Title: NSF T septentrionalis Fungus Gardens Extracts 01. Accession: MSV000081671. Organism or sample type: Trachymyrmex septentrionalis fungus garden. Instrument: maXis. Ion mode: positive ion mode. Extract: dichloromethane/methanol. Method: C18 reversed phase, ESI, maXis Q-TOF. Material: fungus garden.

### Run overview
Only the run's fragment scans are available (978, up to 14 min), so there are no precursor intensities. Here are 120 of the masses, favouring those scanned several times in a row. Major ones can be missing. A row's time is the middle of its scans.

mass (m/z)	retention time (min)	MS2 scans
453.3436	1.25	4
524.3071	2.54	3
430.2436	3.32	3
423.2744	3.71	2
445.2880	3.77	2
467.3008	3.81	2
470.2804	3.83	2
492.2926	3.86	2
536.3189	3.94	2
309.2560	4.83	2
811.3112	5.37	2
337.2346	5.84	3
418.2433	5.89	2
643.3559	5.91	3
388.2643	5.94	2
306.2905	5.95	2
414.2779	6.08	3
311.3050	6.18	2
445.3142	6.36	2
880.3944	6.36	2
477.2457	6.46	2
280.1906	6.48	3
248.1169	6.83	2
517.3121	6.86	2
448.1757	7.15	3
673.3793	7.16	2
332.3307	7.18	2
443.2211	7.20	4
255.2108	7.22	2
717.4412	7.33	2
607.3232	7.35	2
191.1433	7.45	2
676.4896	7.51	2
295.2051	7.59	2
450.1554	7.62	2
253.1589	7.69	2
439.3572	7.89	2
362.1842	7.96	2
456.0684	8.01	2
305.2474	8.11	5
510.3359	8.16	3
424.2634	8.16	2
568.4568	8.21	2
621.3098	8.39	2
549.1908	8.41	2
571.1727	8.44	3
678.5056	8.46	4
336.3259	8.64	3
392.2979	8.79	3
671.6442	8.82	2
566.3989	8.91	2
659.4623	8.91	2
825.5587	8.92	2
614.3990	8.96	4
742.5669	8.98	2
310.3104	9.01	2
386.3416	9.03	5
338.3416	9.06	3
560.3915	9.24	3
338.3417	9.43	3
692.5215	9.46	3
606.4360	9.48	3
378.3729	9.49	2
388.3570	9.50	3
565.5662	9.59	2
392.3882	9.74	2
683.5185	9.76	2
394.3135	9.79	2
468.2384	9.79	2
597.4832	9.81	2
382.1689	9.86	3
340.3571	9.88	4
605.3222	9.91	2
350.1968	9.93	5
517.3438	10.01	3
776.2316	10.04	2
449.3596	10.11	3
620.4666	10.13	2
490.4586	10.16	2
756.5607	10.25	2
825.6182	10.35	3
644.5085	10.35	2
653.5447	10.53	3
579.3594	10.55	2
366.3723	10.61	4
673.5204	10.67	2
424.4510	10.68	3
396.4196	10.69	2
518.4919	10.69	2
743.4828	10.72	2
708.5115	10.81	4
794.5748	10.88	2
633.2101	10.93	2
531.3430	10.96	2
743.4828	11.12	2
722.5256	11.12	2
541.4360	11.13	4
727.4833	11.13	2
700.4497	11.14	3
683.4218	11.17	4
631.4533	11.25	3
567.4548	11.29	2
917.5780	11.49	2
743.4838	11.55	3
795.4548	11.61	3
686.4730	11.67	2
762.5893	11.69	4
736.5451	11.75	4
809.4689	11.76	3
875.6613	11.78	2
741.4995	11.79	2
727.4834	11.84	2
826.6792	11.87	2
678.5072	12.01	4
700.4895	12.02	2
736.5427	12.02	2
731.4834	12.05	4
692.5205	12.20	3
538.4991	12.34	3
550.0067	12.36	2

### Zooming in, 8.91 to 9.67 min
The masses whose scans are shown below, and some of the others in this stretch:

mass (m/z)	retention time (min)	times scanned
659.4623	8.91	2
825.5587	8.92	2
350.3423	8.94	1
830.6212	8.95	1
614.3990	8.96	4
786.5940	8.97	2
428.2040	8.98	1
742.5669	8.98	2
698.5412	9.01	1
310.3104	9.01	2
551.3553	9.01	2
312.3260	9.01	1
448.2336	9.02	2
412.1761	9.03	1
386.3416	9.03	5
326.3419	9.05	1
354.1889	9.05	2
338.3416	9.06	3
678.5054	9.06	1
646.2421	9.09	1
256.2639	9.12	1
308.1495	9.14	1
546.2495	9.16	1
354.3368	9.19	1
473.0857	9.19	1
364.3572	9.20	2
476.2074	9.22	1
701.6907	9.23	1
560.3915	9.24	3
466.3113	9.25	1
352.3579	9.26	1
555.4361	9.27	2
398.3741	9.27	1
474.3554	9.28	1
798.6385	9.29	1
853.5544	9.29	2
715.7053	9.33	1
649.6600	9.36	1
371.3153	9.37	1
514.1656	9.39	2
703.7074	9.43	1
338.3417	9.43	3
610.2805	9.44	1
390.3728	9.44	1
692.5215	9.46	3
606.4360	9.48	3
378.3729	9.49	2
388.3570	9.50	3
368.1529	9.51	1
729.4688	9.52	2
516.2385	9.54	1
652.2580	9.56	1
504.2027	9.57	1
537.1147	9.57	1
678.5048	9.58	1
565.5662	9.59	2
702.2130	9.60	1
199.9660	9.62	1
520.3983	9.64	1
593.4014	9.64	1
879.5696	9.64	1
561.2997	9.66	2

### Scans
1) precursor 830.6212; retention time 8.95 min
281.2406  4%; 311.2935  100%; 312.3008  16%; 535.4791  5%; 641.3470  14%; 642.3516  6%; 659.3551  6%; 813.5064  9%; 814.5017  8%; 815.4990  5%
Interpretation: Best ion formula, uncertain: C46H89NO9P+. This ion alone may not settle the call. Confidence 0.53.
Fragment ions:
311.2935 C20H39O2+

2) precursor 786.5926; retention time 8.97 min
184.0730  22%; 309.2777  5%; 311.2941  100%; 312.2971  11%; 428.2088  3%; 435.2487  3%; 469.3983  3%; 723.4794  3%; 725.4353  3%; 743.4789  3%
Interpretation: Tentatively CCCCCCCCCCCCCCCCCC(=O)OCCOCCOCCOCCOCCOCCOCCOCCOCCOCCOCCO or a related isomer (C40H80O13, [M+NH4]+). A better scan would help confirm this. Confidence 0.62.
Fragment ions:
311.2941 C20H39O2+
309.2777 C20H37O2+

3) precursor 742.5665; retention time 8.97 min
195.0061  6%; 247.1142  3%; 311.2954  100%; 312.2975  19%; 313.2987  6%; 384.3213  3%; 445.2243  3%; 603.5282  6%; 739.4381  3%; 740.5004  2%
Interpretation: Tentatively CCCCCCCCCCCCCCCCCC(=O)OCCOCCOCCOCCOCCOCCOCCOCCOCCOCCO or a related isomer (C38H76O12, [M+NH4]+). Confidence 0.60.
Fragment ions:
311.2954 C20H39O2+

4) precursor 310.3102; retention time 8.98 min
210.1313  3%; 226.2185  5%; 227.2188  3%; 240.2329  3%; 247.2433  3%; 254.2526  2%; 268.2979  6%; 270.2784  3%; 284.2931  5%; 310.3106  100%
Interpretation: Best ion formula, uncertain: C20H40NO+.

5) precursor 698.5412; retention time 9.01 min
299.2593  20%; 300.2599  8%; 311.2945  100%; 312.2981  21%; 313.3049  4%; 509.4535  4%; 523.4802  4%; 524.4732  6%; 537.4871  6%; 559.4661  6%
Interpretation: Best ion formula, uncertain: C36H76NO11+. Confidence 0.76.
Fragment ions:
537.4871 C34H65O4+
311.2945 C20H39O2+
299.2593 C21H33N+•

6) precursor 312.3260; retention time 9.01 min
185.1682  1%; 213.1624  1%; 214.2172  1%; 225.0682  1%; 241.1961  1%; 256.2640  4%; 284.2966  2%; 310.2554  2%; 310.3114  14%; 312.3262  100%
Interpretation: The ion is C20H42NO+. A better scan would help confirm this.

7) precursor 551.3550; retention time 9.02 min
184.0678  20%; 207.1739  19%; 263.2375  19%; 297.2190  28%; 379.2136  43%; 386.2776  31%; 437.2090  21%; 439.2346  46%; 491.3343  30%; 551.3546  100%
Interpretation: Best ion formula, uncertain: C29H52NaO8+. A better scan would help confirm this.

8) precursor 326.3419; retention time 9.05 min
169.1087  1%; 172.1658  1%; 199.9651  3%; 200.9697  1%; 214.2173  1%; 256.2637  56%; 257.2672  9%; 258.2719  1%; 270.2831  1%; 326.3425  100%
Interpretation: Tentatively amylamine-C16:0, CCCCCCCCCCCCCCCC(=O)NCCCCC or a related isomer (C21H43NO, [M+H]+). A better scan would help confirm this. Confidence 0.67.
Candidates for C21H43NO [M+H]+, with the chance of each:
amylamine-C16:0, CCCCCCCCCCCCCCCC(=O)NCCCCC, p=0.20
other, p=0.80
Fragment ions:
326.3425 precursor
256.2637 C16H34NO+ loss of C5H10

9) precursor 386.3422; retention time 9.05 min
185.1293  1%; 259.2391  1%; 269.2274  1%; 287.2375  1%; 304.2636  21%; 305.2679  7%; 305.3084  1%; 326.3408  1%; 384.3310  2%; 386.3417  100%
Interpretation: Likely formula C26H43NO ([M+H]+, ion C26H44NO+). Confidence 0.93.
Candidates for C26H43NO [M+H]+, with the chance of each:
CC1CCC2C(CCC3C2CCC2(C)C(C(=O)NC4CCCCC4)CCC32)C1, p=0.05
CCC1(C)CC=C2C(CCC3C(C)(C(=O)NC4CCCCC4)CCCC23C)C1 (in silico), p=0.05
C=C1CCC2C(CC)(CCC3C(C)(C(=O)NC4CCCCC4)CCCC23C)C1, p=0.03
other, p=0.87
Fragment ions:
386.3417 precursor
304.2636 C20H34NO+ loss of C6H10
287.2375 C20H31O+ loss of C6H13N

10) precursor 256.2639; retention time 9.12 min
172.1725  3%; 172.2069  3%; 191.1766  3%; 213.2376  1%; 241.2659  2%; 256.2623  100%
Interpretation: Best ion formula, uncertain: C16H34NO+. A better scan would help confirm this.

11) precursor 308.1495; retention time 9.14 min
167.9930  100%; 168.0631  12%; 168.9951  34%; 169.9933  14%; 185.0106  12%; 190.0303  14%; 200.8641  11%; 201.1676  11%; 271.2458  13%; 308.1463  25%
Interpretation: Best ion formula, uncertain: C17H26NS2+. A better scan would help confirm this.

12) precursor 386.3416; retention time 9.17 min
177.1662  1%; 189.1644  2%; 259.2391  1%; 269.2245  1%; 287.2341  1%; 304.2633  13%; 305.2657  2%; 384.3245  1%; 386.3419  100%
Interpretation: Likely formula C26H43NO ([M+H]+, ion C26H44NO+). Confidence 0.94.
Candidates for C26H43NO [M+H]+, with the chance of each:
CC1CCC2C(CCC3C2CCC2(C)C(C(=O)NC4CCCCC4)CCC32)C1, p=0.05
CCC1(C)CC=C2C(CCC3C(C)(C(=O)NC4CCCCC4)CCCC23C)C1 (in silico), p=0.05
C=C1CCC2C(CC)(CCC3C(C)(C(=O)NC4CCCCC4)CCCC23C)C1, p=0.03
other, p=0.87
Fragment ions:
386.3419 precursor
304.2633 C20H34NO+ loss of C6H10
189.1644 C14H21+

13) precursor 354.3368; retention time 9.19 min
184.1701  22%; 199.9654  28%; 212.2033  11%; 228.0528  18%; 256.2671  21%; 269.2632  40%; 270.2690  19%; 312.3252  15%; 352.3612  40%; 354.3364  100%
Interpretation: Best ion formula, uncertain: C22H44NO2+. Much of the strong signal is not assigned to this ion.

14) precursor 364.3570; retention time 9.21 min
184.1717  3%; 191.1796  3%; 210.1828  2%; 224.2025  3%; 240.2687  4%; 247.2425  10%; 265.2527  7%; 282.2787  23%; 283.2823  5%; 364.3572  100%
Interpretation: A weak lead: FA 18:1 amide of cyclohexylamine, C24H45NO, [M+H]+. Confidence 0.50.
Fragment ions:
364.3572 precursor
282.2787 C18H36NO+ loss of C6H10
265.2527 C18H33O+ loss of C6H13N
247.2425 C18H31+
240.2687 C16H34N+
191.1796 C14H23+

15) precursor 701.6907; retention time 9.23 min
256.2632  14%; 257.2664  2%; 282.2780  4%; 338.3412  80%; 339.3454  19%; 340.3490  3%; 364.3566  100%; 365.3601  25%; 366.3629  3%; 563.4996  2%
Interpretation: Candidate ion formulas, none certain: C46H89N2O2+, score 0.70. Assuming C46H89N2O2+: assigned product ions: 364.3566 C24H46NO+, 338.3412 C22H44NO+, 256.2632 C16H34NO+.

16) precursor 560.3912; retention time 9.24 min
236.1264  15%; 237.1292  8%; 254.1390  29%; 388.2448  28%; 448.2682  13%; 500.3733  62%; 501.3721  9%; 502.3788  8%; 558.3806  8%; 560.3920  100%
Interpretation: Likely formula C31H55NO6 ([M+Na]+, ion C31H55NNaO6+). Confidence 0.81.
Fragment ions:
560.3920 precursor
500.3733 C31H50NO4+
448.2682 C23H39NNaO6+
388.2448 C21H35NNaO4+
254.1390 C13H20NO4+
236.1264 C11H19NNaO3+

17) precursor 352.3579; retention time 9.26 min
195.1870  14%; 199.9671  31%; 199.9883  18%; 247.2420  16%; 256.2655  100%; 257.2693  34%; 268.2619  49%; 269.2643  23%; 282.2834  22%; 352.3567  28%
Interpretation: Best ion formula, uncertain: C23H46NO+. A better scan would help confirm this.

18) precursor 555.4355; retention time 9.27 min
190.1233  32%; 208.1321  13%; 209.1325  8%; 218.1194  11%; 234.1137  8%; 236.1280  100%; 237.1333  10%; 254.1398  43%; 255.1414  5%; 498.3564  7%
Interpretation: Elutes with scan 16, and the two masses fit one molecule, C31H55NO6, as [M+Na]+ there and [M+NH4]+ here. That would make the ion C31H59N2O6+.
Fragment ions:
236.1280 C13H18NO3+
209.1325 C16H17+
208.1321 C12H18NO2+
190.1233 C12H16NO+

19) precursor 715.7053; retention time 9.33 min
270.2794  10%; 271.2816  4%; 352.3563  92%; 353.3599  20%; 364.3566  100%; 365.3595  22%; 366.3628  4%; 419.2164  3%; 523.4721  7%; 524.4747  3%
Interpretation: Candidate ion formulas, none certain: C47H91N2O2+, score 0.38.

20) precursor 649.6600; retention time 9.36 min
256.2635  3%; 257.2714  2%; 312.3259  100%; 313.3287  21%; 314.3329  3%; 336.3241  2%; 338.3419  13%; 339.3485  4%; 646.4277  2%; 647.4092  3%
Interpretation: Best ion formula, uncertain: C42H85N2O2+. Confidence 0.71. Class: Fatty Acyls.
Fragment ions:
338.3419 C22H44NO+
312.3259 C20H42NO+

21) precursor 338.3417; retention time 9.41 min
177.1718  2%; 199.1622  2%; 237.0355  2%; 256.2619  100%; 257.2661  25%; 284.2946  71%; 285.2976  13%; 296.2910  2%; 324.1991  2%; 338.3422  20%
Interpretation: The ion is C22H44NO+. A better scan would help confirm this.

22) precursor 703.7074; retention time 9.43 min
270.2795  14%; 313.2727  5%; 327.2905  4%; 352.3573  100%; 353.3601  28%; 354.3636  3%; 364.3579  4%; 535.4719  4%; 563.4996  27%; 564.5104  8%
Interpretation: The ion at 352.3573 would be the monomer if this is a proton-bound dimer. Candidate ion formulas, none certain: C46H91N2O2+, score 0.25.

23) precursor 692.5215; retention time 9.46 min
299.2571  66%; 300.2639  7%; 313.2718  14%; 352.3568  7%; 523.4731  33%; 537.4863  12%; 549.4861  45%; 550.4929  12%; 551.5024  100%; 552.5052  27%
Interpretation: PE 32:0, C37H74NO8P, [M+H]+; phosphatidylethanolamine by its class-specific fragments.
Fragment ions:
551.5024 C35H67O4+
550.4929 C31H69NO4P+
549.4861 C35H65O4+
537.4863 C34H65O4+
523.4731 C33H63O4+
352.3568 C23H46NO+
299.2571 C18H35O3+

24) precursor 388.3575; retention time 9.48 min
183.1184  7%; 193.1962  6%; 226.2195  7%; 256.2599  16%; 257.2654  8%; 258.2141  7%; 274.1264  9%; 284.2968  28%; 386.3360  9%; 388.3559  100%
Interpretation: Best ion formula, uncertain: C26H46NO+. A better scan would help confirm this.

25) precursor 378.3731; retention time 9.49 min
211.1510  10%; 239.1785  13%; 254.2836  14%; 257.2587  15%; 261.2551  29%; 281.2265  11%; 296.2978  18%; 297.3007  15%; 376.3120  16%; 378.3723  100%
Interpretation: The ion is C25H48NO+. A better scan would help confirm this.

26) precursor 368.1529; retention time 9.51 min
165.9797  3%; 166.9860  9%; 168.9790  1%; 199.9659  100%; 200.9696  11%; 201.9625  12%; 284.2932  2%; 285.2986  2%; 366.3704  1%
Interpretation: Best ion formula, uncertain: C19H30NS3+. Much of the strong signal is not assigned to this ion.

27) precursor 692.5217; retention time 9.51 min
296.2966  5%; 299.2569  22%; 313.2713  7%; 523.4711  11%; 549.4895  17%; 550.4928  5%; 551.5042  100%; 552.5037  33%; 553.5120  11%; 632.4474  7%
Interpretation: phosphatidylethanolamine; PE 32:0; C37H74NO8P; [M+H]+. Sum composition; the individual chains are not resolved.
Fragment ions:
551.5042 C35H67O4+
549.4895 C35H65O4+
523.4711 C33H63O4+
299.2569 C18H35O3+

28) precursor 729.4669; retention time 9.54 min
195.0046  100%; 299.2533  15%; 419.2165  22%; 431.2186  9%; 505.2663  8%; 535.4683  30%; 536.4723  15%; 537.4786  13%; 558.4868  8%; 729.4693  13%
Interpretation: Best ion formula, uncertain: C37H71NaO10P+.
Fragment ions:
729.4693 precursor
535.4683 C32H64NaO4+
419.2165 C18H37NaO7P+

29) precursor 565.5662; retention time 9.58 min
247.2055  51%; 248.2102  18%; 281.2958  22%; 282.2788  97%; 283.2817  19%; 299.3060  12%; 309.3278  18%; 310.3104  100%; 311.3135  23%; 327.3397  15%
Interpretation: Best ion formula, uncertain: C36H73N2O2+. A better scan would help confirm this. Confidence 0.82.
Candidates for C36H72N2O2 [M+H]+, with the chance of each:
N-[2-(hexadecanoylamino)ethyl]octadecanamide, CCCCCCCCCCCCCCCCCC(=O)NCCNC(=O)CCCCCCCCCCCCCCC, p=0.14
N-[4-(hexadecanoylamino)butyl]hexadecanamide, CCCCCCCCCCCCCCCC(=O)NCCCCNC(=O)CCCCCCCCCCCCCCC, p=0.07
other, p=0.79
Fragment ions:
310.3104 C20H40NO+
299.3060 C18H39N2O+
282.2788 C18H36NO+
281.2958 C18H37N2+
247.2055 C17H27O+

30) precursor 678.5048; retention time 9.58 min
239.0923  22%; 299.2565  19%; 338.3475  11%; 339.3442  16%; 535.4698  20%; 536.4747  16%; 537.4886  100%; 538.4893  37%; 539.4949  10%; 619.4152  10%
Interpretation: Fragments are those of a phosphatidylethanolamine. Mass fits PE 31:0, C36H72NO8P, as [M+H]+.
Fragment ions:
537.4886 C34H65O4+
535.4698 C34H63O4+
299.2565 C18H35O3+
239.0923 C12H15O5+

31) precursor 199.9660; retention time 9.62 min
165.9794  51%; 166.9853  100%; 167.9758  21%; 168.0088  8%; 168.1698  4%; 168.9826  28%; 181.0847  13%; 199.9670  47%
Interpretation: Best ion formula, uncertain: C7H6NS3+. A better scan would help confirm this.

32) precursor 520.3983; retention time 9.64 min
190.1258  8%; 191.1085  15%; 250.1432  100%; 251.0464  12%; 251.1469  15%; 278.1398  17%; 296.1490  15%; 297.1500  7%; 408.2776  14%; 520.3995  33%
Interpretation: Best ion formula, uncertain: C31H54NO5+. A better scan would help confirm this. Confidence 0.77.
Fragment ions:
520.3995 precursor
296.1490 C15H22NO5+
250.1432 C14H20NO3+

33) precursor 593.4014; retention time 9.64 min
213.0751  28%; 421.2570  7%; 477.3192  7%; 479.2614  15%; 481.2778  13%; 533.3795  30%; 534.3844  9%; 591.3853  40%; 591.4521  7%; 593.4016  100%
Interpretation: The ion is C32H58NaO8+. Confidence 0.93.
Fragment ions:
593.4016 precursor
533.3795 C30H54NaO6+ loss of C2H4O2
481.2778 C24H42NaO8+
479.2614 C24H40NaO8+
477.3192 C26H46NaO6+
421.2570 C22H38NaO6+
213.0751 C10H13O5+

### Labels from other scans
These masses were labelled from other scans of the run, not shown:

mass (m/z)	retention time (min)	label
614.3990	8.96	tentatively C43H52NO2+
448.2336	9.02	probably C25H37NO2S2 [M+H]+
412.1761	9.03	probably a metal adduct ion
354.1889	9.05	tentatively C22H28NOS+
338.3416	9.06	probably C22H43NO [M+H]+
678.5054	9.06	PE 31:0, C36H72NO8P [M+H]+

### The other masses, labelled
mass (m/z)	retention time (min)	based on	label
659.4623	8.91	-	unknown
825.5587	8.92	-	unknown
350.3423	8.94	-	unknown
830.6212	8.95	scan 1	tentatively C46H89NO9P+
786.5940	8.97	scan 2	tentatively CCCCCCCCCCCCCCCCCC(=O)OCCOCCOCCOCCOCCOCCOCCOCCOCCOCCOCCO or an isomer, C40H80O13 [M+NH4]+, usually a lab contaminant
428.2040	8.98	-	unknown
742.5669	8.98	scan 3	tentatively CCCCCCCCCCCCCCCCCC(=O)OCCOCCOCCOCCOCCOCCOCCOCCOCCOCCO or an isomer, C38H76O12 [M+NH4]+, usually a lab contaminant
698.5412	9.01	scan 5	tentatively C36H76NO11+
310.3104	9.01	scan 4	tentatively C20H40NO+
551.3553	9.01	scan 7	tentatively C29H52NaO8+
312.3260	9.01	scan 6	probably C20H42NO+
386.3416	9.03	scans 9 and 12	probably C26H43NO [M+H]+
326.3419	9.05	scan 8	tentatively amylamine-C16:0 or an isomer, C21H43NO [M+H]+, usually a lab contaminant
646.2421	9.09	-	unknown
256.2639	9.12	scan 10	tentatively C16H34NO+
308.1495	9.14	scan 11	tentatively C17H26NS2+
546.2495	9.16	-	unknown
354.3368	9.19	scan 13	tentatively C22H44NO2+ (the spectrum may be mixed)
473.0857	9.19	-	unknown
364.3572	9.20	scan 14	tentatively FA 18:1 amide of cyclohexylamine, C24H45NO [M+H]+, usually a lab contaminant
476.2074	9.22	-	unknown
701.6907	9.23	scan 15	unknown
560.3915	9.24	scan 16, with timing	probably [M+Na]+ of the molecule that gives 555.4361 (C31H55NO6)
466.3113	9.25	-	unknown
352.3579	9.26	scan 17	tentatively C23H46NO+
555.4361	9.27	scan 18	probably C31H55NO6 [M+NH4]+
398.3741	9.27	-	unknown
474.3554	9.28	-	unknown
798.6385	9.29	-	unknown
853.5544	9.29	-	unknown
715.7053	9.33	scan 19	unknown
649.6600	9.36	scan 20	tentatively C42H85N2O2+
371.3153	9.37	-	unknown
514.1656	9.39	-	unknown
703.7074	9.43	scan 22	unknown
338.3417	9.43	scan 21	probably C22H44NO+
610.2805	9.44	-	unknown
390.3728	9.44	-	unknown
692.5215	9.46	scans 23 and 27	PE 32:0, C37H74NO8P [M+H]+
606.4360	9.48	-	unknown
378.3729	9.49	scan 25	probably C25H48NO+
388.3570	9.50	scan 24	tentatively C26H46NO+
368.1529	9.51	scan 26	tentatively C19H30NS3+ (the spectrum may be mixed)
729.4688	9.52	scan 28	tentatively C37H71NaO10P+
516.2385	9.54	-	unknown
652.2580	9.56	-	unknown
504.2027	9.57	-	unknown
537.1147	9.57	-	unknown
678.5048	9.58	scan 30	PE 31:0, C36H72NO8P [M+H]+
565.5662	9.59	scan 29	tentatively C36H73N2O2+
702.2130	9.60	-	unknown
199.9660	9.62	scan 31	tentatively C7H6NS3+
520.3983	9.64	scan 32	tentatively C31H54NO5+
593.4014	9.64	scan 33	C32H58NaO8+
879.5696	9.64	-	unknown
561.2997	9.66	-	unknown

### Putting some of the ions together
- At 9.27 min, 2 masses probably come from one molecule, C31H55NO6: 555.4361 [M+NH4]+ and 560.3915 [M+Na]+.